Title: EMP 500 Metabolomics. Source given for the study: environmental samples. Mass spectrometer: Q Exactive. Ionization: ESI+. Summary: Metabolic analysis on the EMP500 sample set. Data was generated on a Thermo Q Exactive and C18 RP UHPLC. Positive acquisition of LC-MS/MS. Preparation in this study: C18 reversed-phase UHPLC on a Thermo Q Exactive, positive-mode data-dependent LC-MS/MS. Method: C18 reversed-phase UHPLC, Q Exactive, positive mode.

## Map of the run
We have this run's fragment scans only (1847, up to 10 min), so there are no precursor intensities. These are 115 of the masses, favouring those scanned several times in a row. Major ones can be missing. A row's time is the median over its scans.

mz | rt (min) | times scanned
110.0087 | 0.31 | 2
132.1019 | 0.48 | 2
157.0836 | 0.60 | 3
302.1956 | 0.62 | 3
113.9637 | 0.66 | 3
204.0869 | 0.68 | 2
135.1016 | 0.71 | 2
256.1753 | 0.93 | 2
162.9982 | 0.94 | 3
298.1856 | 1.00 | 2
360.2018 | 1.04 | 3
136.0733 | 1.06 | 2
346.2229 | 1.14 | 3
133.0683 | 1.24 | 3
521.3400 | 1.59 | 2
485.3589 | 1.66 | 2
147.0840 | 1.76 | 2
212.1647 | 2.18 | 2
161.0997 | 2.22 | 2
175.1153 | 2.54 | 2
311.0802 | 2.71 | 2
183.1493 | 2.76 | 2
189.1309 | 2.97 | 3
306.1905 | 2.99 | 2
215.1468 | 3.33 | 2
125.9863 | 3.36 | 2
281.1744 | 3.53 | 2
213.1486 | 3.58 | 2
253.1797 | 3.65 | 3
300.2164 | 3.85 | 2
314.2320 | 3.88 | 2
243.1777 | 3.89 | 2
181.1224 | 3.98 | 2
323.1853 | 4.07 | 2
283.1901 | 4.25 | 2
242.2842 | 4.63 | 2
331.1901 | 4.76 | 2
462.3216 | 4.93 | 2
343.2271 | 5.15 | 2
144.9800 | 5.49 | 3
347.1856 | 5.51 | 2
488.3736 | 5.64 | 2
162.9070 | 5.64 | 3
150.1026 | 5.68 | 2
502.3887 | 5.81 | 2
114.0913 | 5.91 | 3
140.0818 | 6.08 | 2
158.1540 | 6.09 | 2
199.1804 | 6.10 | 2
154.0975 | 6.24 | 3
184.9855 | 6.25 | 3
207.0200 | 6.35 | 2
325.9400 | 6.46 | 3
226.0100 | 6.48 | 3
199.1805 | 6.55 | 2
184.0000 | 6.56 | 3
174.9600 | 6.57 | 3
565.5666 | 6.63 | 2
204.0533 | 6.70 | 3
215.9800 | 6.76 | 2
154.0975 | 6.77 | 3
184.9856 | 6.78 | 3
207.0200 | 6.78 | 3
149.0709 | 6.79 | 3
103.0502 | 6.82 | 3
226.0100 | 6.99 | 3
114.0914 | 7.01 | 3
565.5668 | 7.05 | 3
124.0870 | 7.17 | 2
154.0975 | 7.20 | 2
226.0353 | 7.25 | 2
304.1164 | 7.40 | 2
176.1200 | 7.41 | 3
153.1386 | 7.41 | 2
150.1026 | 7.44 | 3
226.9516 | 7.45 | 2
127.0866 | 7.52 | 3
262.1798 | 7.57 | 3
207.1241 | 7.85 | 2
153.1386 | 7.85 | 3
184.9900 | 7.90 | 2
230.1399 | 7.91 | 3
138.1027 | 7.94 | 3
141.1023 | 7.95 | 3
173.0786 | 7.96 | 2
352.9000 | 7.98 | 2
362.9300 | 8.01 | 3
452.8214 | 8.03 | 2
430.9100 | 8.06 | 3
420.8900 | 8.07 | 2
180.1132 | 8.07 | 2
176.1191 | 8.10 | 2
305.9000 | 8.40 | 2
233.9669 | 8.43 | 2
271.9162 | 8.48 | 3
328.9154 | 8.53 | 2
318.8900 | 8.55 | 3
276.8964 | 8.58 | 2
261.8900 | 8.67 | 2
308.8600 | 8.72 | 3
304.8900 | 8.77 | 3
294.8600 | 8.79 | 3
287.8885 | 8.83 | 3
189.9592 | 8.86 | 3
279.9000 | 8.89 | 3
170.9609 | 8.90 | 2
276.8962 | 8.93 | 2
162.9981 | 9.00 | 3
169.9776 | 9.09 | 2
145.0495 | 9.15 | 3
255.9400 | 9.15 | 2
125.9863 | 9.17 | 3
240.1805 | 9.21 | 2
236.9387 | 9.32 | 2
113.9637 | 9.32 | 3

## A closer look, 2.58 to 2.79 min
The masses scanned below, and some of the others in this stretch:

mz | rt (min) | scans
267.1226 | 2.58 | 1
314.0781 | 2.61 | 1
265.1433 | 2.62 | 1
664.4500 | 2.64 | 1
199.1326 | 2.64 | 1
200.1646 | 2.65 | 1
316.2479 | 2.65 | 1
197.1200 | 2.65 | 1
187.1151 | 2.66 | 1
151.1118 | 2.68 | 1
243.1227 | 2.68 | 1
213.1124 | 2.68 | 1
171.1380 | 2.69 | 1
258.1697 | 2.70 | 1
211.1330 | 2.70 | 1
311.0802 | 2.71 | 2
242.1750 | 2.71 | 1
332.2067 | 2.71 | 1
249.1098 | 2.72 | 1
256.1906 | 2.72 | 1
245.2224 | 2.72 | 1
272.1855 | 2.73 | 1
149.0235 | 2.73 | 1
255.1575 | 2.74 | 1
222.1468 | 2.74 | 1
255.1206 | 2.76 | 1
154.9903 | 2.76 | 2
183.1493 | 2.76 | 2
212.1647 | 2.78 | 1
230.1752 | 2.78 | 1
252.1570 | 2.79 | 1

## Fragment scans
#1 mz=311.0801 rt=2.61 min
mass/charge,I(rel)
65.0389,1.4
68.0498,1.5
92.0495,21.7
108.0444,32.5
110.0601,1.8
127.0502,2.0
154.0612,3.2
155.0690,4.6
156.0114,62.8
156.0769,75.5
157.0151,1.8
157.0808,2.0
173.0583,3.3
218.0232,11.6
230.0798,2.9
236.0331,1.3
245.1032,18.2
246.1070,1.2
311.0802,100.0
Neutral formula C12H14N4O4S ([M+H]+); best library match Sulfadimethoxine, SMILES c1c(NS(=O)(=O)c2ccc(N)cc2)nc(OC)nc1OC. Ambiguous: Sulfadoxine (COc1ncnc(NS(=O)(=O)c2ccc(N)cc2)c1OC) fits too. Class: Benzenoids / Benzene and substituted derivatives.
Peak formulas, by exact mass:
65.0389 = C5H5+
92.0495 = C6H6N+
108.0444 = C6H6NO+
110.0601 = C6H8NO+
127.0502 = C5H7N2O2+
154.0612 = C6H8N3O2+
156.0114 = C6H6NO2S+
156.0769 = C6H10N3O2+
218.0232 = C6H8N3O4S+ loss of C6H7N
245.1032 = C12H13N4O2+ loss of H2O2S
311.0802 = C12H15N4O4S+ precursor

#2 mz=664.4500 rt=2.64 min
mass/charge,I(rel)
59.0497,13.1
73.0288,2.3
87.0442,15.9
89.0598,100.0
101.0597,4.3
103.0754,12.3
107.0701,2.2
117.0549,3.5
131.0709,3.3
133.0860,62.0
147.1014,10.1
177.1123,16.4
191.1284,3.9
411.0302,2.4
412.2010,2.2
Ion C30H66NO14+, likely [M+NH4]+ of C30H62O14; structure open. Estimated probability 0.97. Class: Organooxygen compounds.
Peak formulas, by exact mass:
59.0497 = C3H7O+
87.0442 = C4H7O2+
89.0598 = C4H9O2+
101.0597 = C5H9O2+
103.0754 = C5H11O2+
133.0860 = C6H13O3+
147.1014 = C7H15O3+
177.1123 = C8H17O4+

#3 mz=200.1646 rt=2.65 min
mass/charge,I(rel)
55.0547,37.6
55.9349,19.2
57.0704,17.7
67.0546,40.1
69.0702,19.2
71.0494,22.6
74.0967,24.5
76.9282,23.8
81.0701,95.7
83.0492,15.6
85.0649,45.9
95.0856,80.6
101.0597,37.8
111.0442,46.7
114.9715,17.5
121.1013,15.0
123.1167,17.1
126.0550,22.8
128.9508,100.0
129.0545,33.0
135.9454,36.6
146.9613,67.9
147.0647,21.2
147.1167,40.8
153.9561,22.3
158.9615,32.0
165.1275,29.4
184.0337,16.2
The ion is C11H22NO2+. Estimated probability 0.96.
Peak formulas, by exact mass:
55.0547 = C4H7+
57.0704 = C4H9+
67.0546 = C5H7+
69.0702 = C5H9+
71.0494 = C4H7O+
74.0967 = C4H12N+
81.0701 = C6H9+
83.0492 = C5H7O+
85.0649 = C5H9O+
95.0856 = C7H11+
101.0597 = C5H9O2+ loss of C6H13N
121.1013 = C9H13+
123.1167 = C9H15+ loss of C2H7NO2
147.1167 = C11H15+ loss of 2 H2O + NH3
165.1275 = C11H17O+ loss of H2O + NH3

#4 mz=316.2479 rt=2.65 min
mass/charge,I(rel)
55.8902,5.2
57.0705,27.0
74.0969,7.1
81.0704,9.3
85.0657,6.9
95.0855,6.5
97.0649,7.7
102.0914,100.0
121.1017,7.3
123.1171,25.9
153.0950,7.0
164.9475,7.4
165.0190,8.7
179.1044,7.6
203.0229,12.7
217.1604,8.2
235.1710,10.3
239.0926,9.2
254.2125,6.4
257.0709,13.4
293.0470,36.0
The ion is C17H34NO4+. Estimated probability 0.97.
Peak formulas, by exact mass:
57.0705 = C4H9+
74.0969 = C4H12N+
81.0704 = C6H9+
85.0657 = C5H9O+
95.0855 = C7H11+
97.0649 = C6H9O+
102.0914 = C5H12NO+
121.1017 = C9H13+
123.1171 = C9H15+
254.2125 = C15H28NO2+ loss of C2H6O2

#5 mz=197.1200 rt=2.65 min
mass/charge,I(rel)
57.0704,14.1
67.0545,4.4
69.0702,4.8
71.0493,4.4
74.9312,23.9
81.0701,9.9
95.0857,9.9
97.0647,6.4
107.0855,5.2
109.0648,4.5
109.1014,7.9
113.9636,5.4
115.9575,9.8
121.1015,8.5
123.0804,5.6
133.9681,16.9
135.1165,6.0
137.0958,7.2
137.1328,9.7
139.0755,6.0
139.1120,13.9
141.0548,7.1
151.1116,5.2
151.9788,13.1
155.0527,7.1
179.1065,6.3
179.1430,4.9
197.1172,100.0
The ion is C11H17O3+. Estimated probability 0.91.
Peak formulas, by exact mass:
57.0704 = C4H9+
67.0545 = C5H7+
69.0702 = C5H9+
71.0493 = C4H7O+
81.0701 = C6H9+
95.0857 = C7H11+
97.0647 = C6H9O+
107.0855 = C8H11+ loss of C3H6O3
109.0648 = C7H9O+ loss of C4H8O2
109.1014 = C8H13+ loss of C3H4O3
121.1015 = C9H13+ loss of C2H4O3
123.0804 = C8H11O+ loss of C3H6O2
135.1165 = C10H15+ loss of CH2O3
137.0958 = C9H13O+ loss of C2H4O2
139.0755 = C8H11O2+ loss of C3H6O
139.1120 = C9H15O+ loss of C2H2O2
141.0548 = C7H9O3+ loss of C4H8
151.1116 = C10H15O+ loss of CH2O2
179.1065 = C11H15O2+ loss of H2O
197.1172 = C11H17O3+ precursor

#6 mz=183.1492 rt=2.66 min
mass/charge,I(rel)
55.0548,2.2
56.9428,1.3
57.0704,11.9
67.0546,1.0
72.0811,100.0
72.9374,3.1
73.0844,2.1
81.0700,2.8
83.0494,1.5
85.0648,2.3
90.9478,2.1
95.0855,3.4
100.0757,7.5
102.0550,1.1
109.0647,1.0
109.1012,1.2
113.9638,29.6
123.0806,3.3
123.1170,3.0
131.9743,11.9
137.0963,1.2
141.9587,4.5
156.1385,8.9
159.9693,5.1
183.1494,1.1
Ion C10H19N2O+, likely [M+H]+ of C10H18N2O; structure open. Estimated probability 0.96.
Peak formulas, by exact mass:
57.0704 = C4H9+
72.0811 = C4H10N+
100.0757 = C5H10NO+ loss of C5H9N
156.1385 = C9H18NO+ loss of HCN
183.1494 = C10H19N2O+ precursor

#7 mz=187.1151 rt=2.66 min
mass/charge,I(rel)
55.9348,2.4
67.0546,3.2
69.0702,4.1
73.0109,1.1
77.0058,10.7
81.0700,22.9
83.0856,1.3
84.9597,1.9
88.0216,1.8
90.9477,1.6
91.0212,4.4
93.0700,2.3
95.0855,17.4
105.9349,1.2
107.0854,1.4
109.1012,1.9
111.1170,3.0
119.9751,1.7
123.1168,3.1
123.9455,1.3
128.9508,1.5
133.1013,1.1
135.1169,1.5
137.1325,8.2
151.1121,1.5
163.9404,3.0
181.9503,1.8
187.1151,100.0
The ion is C10H19OS+. Estimated probability 0.99.
Peak formulas, by exact mass:
67.0546 = C5H7+
69.0702 = C5H9+
73.0109 = C3H5S+
77.0058 = C2H5OS+
81.0700 = C6H9+
83.0856 = C6H11+
91.0212 = C3H7OS+ loss of C7H12
93.0700 = C7H9+
95.0855 = C7H11+ loss of C3H8OS
107.0854 = C8H11+
109.1012 = C8H13+ loss of C2H6OS
111.1170 = C8H15+ loss of C2H4OS
123.1168 = C9H15+ loss of CH4OS
133.1013 = C10H13+
135.1169 = C10H15+
137.1325 = C10H17+ loss of H2OS
151.1121 = C10H15O+
187.1151 = C10H19OS+ precursor

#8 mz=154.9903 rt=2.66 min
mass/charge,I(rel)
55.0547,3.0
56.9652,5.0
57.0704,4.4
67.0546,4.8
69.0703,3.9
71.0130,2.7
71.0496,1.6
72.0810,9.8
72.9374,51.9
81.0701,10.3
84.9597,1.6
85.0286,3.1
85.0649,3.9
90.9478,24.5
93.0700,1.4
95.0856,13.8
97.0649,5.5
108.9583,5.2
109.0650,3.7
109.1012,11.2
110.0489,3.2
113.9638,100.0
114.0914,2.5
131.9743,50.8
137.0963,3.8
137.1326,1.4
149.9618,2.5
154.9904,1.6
Likely inorganic or metal-containing ion. Estimated probability 0.80.

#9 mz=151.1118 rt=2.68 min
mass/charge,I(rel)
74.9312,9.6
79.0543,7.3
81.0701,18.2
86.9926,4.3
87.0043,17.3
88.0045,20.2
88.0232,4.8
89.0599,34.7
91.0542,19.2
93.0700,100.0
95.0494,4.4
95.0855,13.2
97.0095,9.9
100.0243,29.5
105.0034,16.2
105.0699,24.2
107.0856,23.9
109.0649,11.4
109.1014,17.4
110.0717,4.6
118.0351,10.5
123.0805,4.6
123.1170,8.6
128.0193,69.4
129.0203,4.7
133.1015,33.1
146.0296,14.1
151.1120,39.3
The ion is C10H15O+. Estimated probability 1.00.
Peak formulas, by exact mass:
79.0543 = C6H7+ loss of C4H8O
81.0701 = C6H9+ loss of C4H6O
91.0542 = C7H7+ loss of C3H8O
93.0700 = C7H9+ loss of C3H6O
95.0494 = C6H7O+ loss of C4H8
95.0855 = C7H11+ loss of C3H4O
105.0699 = C8H9+ loss of C2H6O
107.0856 = C8H11+ loss of C2H4O
109.0649 = C7H9O+ loss of C3H6
109.1014 = C8H13+ loss of C2H2O
123.0805 = C8H11O+ loss of C2H4
123.1170 = C9H15+ loss of CO
133.1015 = C10H13+ loss of H2O
151.1120 = C10H15O+ precursor

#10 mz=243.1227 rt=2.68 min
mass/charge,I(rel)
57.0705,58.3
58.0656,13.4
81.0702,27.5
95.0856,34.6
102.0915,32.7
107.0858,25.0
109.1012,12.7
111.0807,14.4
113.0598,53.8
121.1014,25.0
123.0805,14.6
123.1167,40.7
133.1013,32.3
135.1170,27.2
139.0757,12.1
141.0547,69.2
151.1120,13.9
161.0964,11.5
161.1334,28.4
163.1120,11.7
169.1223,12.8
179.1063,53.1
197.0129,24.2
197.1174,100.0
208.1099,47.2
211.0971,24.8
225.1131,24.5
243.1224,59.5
Ion C12H19O5+, likely [M+H]+ of C12H18O5; structure open. Estimated probability 0.85.
Peak formulas, by exact mass:
57.0705 = C4H9+
81.0702 = C6H9+
95.0856 = C7H11+
107.0858 = C8H11+
109.1012 = C8H13+
111.0807 = C7H11O+
113.0598 = C6H9O2+
121.1014 = C9H13+
123.0805 = C8H11O+
123.1167 = C9H15+
133.1013 = C10H13+
135.1170 = C10H15+
139.0757 = C8H11O2+
141.0547 = C7H9O3+
151.1120 = C10H15O+ loss of C2H4O4
161.0964 = C11H13O+
163.1120 = C11H15O+ loss of CH4O4
169.1223 = C10H17O2+ loss of C2H2O3
179.1063 = C11H15O2+ loss of CH2O2 + H2O
197.1174 = C11H17O3+ loss of CH2O2
208.1099 = C12H16O3+•
211.0971 = C11H15O4+ loss of CH4O
225.1131 = C12H17O4+ loss of H2O
243.1224 = C12H19O5+ precursor

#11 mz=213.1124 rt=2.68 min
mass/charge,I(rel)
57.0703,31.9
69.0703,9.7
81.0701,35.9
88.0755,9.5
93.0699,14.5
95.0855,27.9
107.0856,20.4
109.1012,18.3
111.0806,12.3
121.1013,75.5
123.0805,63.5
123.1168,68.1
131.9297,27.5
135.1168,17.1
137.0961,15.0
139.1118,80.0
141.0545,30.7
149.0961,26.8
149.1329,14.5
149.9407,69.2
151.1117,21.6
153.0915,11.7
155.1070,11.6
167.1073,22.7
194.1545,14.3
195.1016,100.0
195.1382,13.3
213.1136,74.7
The ion is C11H17O4+. Estimated probability 1.00.
Peak formulas, by exact mass:
57.0703 = C4H9+
69.0703 = C5H9+
81.0701 = C6H9+
93.0699 = C7H9+
95.0855 = C7H11+
107.0856 = C8H11+
109.1012 = C8H13+
111.0806 = C7H11O+
121.1013 = C9H13+ loss of C2H4O4
123.0805 = C8H11O+ loss of C3H6O3
123.1168 = C9H15+ loss of C2H2O4
135.1168 = C10H15+ loss of CH2O4
137.0961 = C9H13O+ loss of C2H4O3
139.1118 = C9H15O+ loss of C2H2O3
141.0545 = C7H9O3+ loss of C4H8O
149.0961 = C10H13O+ loss of CH2O2 + H2O
151.1117 = C10H15O+ loss of CH2O3
153.0915 = C9H13O2+ loss of C2H4O2
155.1070 = C9H15O2+ loss of C2H2O2
167.1073 = C10H15O2+ loss of CH2O2
195.1016 = C11H15O3+ loss of H2O
213.1136 = C11H17O4+ precursor

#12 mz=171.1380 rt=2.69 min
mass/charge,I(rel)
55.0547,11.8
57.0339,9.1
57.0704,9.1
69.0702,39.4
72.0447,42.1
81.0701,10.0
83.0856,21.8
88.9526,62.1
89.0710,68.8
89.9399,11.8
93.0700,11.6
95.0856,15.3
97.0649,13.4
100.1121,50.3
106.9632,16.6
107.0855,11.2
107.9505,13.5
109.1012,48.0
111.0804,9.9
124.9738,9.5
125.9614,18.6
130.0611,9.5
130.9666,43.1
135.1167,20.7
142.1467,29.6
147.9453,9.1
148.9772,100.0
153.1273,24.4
Ion C10H19O2+, likely [M+H]+ of C10H18O2; structure open. Much of the strong signal is not assigned to this ion.

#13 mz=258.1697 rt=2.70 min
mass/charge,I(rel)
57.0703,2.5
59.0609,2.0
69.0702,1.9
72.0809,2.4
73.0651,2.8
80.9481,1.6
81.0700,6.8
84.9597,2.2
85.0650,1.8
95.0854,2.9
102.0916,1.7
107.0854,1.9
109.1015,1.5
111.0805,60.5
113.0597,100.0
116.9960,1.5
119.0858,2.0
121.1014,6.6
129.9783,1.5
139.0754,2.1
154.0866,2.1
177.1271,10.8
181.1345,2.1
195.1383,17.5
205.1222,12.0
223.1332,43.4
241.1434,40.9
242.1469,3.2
The ion is C13H24NO4+. Estimated probability 1.00. Class: Lactones.
Peak formulas, by exact mass:
81.0700 = C6H9+
111.0805 = C7H11O+
113.0597 = C6H9O2+
121.1014 = C9H13+
177.1271 = C12H17O+
195.1383 = C12H19O2+ loss of CH5NO2
205.1222 = C13H17O2+ loss of 2 H2O + NH3
223.1332 = C13H19O3+ loss of H2O + NH3
241.1434 = C13H21O4+ loss of NH3

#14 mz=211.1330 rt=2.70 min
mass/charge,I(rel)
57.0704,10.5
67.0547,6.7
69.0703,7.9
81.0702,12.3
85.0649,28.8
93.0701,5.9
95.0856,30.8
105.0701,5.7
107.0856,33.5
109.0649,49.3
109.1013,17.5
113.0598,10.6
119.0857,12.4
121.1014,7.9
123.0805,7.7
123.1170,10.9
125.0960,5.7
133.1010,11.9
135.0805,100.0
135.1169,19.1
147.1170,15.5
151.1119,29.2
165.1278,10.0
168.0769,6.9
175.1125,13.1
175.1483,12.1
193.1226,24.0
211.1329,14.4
Ion C12H19O3+, likely [M+H]+ of C12H18O3; structure open. Estimated probability 0.78.
Peak formulas, by exact mass:
57.0704 = C4H9+
67.0547 = C5H7+
69.0703 = C5H9+
81.0702 = C6H9+
85.0649 = C5H9O+
93.0701 = C7H9+
95.0856 = C7H11+
105.0701 = C8H9+
107.0856 = C8H11+
109.0649 = C7H9O+
109.1013 = C8H13+
113.0598 = C6H9O2+ loss of C6H10O
119.0857 = C9H11+ loss of C3H8O3
121.1014 = C9H13+ loss of C3H6O3
123.0805 = C8H11O+ loss of C4H8O2
123.1170 = C9H15+ loss of C3H4O3
125.0960 = C8H13O+ loss of C4H6O2
133.1010 = C10H13+ loss of C2H6O3
135.0805 = C9H11O+ loss of C3H8O2
135.1169 = C10H15+ loss of C2H4O3
147.1170 = C11H15+ loss of CH2O2 + H2O
151.1119 = C10H15O+ loss of C2H4O2
165.1278 = C11H17O+ loss of CH2O2
175.1125 = C12H15O+ loss of 2 H2O
193.1226 = C12H17O2+ loss of H2O
211.1329 = C12H19O3+ precursor

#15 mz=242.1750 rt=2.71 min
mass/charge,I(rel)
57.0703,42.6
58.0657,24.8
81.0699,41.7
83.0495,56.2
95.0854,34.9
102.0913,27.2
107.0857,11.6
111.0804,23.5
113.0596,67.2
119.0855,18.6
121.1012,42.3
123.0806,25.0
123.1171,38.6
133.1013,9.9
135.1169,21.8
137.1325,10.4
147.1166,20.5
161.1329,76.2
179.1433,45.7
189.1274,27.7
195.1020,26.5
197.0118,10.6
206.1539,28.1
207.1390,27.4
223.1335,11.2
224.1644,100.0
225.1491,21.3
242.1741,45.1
The ion is C13H24NO3+. Estimated probability 0.99.
Peak formulas, by exact mass:
57.0703 = C4H9+
81.0699 = C6H9+
83.0495 = C5H7O+
95.0854 = C7H11+
107.0857 = C8H11+
111.0804 = C7H11O+
113.0596 = C6H9O2+
119.0855 = C9H11+
121.1012 = C9H13+
123.0806 = C8H11O+
123.1171 = C9H15+
133.1013 = C10H13+
135.1169 = C10H15+
137.1325 = C10H17+
147.1166 = C11H15+
161.1329 = C12H17+
179.1433 = C12H19O+ loss of CH5NO2
189.1274 = C13H17O+ loss of 2 H2O + NH3
206.1539 = C13H20NO+ loss of 2 H2O
207.1390 = C13H19O2+ loss of H2O + NH3
224.1644 = C13H22NO2+ loss of H2O
225.1491 = C13H21O3+ loss of NH3
242.1741 = C13H24NO3+ precursor

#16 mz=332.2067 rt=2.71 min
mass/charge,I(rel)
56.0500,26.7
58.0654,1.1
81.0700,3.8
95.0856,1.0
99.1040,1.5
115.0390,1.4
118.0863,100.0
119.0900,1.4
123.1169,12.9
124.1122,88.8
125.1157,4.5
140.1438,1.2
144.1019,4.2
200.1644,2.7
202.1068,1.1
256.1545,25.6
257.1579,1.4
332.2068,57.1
Ion C16H30NO6+, likely [M+H]+ of C16H29NO6; structure open. Estimated probability 0.84.
Peak formulas, by exact mass:
56.0500 = C3H6N+
118.0863 = C5H12NO2+
123.1169 = C9H15+
124.1122 = C8H14N+
144.1019 = C7H14NO2+
256.1545 = C13H22NO4+ loss of C3H8O2
332.2068 = C16H30NO6+ precursor

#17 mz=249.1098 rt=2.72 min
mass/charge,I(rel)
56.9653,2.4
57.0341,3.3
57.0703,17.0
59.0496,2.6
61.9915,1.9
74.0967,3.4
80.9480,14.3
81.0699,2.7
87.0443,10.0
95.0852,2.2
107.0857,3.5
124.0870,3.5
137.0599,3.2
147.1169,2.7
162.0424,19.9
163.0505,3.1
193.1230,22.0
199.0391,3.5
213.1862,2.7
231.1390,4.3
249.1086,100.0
Tentative composition C12H18NaO4+. A better scan would help confirm this. Estimated probability 0.81.
Peak formulas, by exact mass:
57.0341 = C3H5O+
57.0703 = C4H9+
59.0496 = C3H7O+
81.0699 = C6H9+
87.0443 = C4H7O2+
95.0852 = C7H11+
107.0857 = C8H11+
137.0599 = C8H9O2+
147.1169 = C11H15+
249.1086 = C12H18NaO4+ precursor

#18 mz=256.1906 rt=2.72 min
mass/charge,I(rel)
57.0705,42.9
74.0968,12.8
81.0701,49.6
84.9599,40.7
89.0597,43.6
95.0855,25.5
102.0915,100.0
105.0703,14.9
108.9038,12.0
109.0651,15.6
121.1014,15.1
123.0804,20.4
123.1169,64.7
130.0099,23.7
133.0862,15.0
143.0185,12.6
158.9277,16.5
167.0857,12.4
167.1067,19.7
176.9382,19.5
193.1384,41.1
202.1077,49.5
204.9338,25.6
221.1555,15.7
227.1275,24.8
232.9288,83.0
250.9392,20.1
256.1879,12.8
The ion is C14H26NO3+. Estimated probability 0.93.
Peak formulas, by exact mass:
57.0705 = C4H9+
81.0701 = C6H9+
95.0855 = C7H11+
105.0703 = C8H9+
109.0651 = C7H9O+
121.1014 = C9H13+
123.0804 = C8H11O+
123.1169 = C9H15+
167.1067 = C10H15O2+ loss of C4H11NO

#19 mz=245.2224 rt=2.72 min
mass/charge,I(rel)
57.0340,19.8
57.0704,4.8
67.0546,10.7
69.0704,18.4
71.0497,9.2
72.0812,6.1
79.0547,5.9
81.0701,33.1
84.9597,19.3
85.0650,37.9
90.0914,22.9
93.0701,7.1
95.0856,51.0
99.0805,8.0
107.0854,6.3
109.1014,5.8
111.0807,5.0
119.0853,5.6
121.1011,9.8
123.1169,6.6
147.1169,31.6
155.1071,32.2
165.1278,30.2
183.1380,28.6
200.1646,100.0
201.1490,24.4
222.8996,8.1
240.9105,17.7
Tentative composition C13H29N2O2+. Another ion of the same compound would help confirm this. Estimated probability 0.84.
Peak formulas, by exact mass:
57.0340 = C3H5O+
57.0704 = C4H9+
67.0546 = C5H7+
69.0704 = C5H9+
71.0497 = C4H7O+
72.0812 = C4H10N+
79.0547 = C6H7+
81.0701 = C6H9+
85.0650 = C5H9O+
90.0914 = C4H12NO+
93.0701 = C7H9+
95.0856 = C7H11+
99.0805 = C6H11O+
107.0854 = C8H11+
109.1014 = C8H13+
111.0807 = C7H11O+
119.0853 = C9H11+
121.1011 = C9H13+
123.1169 = C9H15+
200.1646 = C11H22NO2+ loss of C2H7N

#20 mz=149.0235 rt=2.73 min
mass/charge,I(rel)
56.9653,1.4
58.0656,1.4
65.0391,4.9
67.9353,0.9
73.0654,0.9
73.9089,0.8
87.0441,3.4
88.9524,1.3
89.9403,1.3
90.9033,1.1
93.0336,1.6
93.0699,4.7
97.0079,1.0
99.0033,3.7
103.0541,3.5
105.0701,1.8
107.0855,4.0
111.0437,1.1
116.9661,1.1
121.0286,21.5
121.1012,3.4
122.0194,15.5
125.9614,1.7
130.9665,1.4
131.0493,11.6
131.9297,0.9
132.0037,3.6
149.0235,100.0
The ion is C8H5O3+.

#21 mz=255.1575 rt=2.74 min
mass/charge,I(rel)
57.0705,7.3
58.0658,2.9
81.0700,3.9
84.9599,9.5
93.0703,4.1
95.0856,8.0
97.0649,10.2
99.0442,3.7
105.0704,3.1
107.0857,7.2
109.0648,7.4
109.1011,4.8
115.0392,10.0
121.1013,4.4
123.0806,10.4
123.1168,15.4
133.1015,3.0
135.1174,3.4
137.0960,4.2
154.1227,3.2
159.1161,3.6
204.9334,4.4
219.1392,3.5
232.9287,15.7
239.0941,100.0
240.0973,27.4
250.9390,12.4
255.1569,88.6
By mass alone: 123.1168 C9H15+, 115.0392 C5H7O3+, 107.0857 C8H11+, 97.0649 C6H9O+, 95.0856 C7H11+, 57.0705 C4H9+. No formula scored well. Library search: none.

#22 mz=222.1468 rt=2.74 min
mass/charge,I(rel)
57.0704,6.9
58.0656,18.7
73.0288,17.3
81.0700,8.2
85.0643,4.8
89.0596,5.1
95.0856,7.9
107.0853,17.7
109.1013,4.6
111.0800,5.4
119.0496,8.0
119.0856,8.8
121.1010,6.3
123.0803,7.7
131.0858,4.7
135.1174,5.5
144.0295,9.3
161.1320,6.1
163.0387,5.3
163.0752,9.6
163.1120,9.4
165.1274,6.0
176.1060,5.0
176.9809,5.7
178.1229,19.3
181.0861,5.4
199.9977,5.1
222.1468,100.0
The ion is C11H21NNaO2+. Another ion of the same compound would help confirm this. Estimated probability 0.91.
Peak formulas, by exact mass:
57.0704 = C4H9+
58.0656 = C3H8N+
73.0288 = C3H5O2+
81.0700 = C6H9+
85.0643 = C5H9O+
95.0856 = C7H11+
107.0853 = C8H11+
109.1013 = C8H13+
111.0800 = C7H11O+
119.0856 = C9H11+
121.1010 = C9H13+
123.0803 = C8H11O+
131.0858 = C10H11+
135.1174 = C10H15+
163.1120 = C11H15O+
165.1274 = C11H17O+
222.1468 = C11H21NNaO2+ precursor

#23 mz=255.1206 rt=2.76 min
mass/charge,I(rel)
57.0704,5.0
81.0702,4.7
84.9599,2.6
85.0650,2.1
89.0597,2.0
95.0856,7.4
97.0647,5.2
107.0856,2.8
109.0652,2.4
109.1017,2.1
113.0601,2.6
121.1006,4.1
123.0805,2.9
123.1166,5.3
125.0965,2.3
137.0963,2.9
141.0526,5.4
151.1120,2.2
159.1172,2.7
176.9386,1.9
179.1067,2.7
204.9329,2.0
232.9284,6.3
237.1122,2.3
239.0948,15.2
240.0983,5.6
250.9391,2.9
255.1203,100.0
The ion is C11H20NaO5+. Another ion of the same compound would help confirm this. Estimated probability 0.97.
Peak formulas, by exact mass:
57.0704 = C4H9+
81.0702 = C6H9+
85.0650 = C5H9O+
89.0597 = C4H9O2+
95.0856 = C7H11+
97.0647 = C6H9O+
107.0856 = C8H11+
109.0652 = C7H9O+
109.1017 = C8H13+
113.0601 = C6H9O2+
121.1006 = C9H13+
123.0805 = C8H11O+
123.1166 = C9H15+
125.0965 = C8H13O+
137.0963 = C9H13O+
141.0526 = C5H10NaO3+
151.1120 = C10H15O+
179.1067 = C11H15O2+
255.1203 = C11H20NaO5+ precursor

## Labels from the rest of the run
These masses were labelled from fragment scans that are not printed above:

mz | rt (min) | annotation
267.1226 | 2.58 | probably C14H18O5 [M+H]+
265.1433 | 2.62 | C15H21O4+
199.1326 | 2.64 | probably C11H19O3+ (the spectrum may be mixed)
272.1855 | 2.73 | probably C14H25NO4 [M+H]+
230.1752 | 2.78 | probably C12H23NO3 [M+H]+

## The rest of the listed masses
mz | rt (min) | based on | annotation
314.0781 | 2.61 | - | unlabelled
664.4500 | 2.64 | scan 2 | probably C30H62O14 [M+NH4]+
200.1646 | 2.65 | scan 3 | C11H22NO2+
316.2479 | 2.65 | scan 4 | C17H34NO4+
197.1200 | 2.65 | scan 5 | C11H17O3+
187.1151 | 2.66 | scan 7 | C10H19OS+
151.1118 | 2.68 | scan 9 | C10H15O+
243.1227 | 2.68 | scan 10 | probably C12H18O5 [M+H]+
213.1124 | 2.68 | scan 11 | C11H17O4+
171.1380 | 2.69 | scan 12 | probably C10H18O2 [M+H]+ (the spectrum may be mixed)
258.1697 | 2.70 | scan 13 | C13H24NO4+
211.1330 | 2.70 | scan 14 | probably C12H18O3 [M+H]+
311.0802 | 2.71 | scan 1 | putatively Sulfadimethoxine or an isomer, C12H14N4O4S [M+H]+, often an added standard
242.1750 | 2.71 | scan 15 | C13H24NO3+
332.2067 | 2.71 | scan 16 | probably C16H29NO6 [M+H]+
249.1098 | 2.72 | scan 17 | tentatively C12H18NaO4+
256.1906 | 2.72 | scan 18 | C14H26NO3+
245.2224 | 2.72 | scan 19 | tentatively C13H29N2O2+
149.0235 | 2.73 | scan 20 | probably C8H5O3+
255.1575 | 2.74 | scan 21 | unlabelled
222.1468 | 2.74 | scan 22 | probably C11H21NNaO2+
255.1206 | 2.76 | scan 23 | probably C11H20NaO5+
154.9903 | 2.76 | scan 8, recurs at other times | probably an inorganic or metal-containing ion (perhaps background, or a peak's tail)
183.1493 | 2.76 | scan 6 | probably C10H18N2O [M+H]+
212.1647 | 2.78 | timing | probably [M+H-H2O]+ of the molecule that gives 230.1752 (C12H23NO3)
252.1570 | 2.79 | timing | probably [M+Na]+ of the molecule that gives 230.1752 (C12H23NO3)

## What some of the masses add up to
- At 2.78 min, 3 masses probably come from one molecule, C12H23NO3: 230.1752 [M+H]+, 252.1570 [M+Na]+ and 212.1647 [M+H-H2O]+.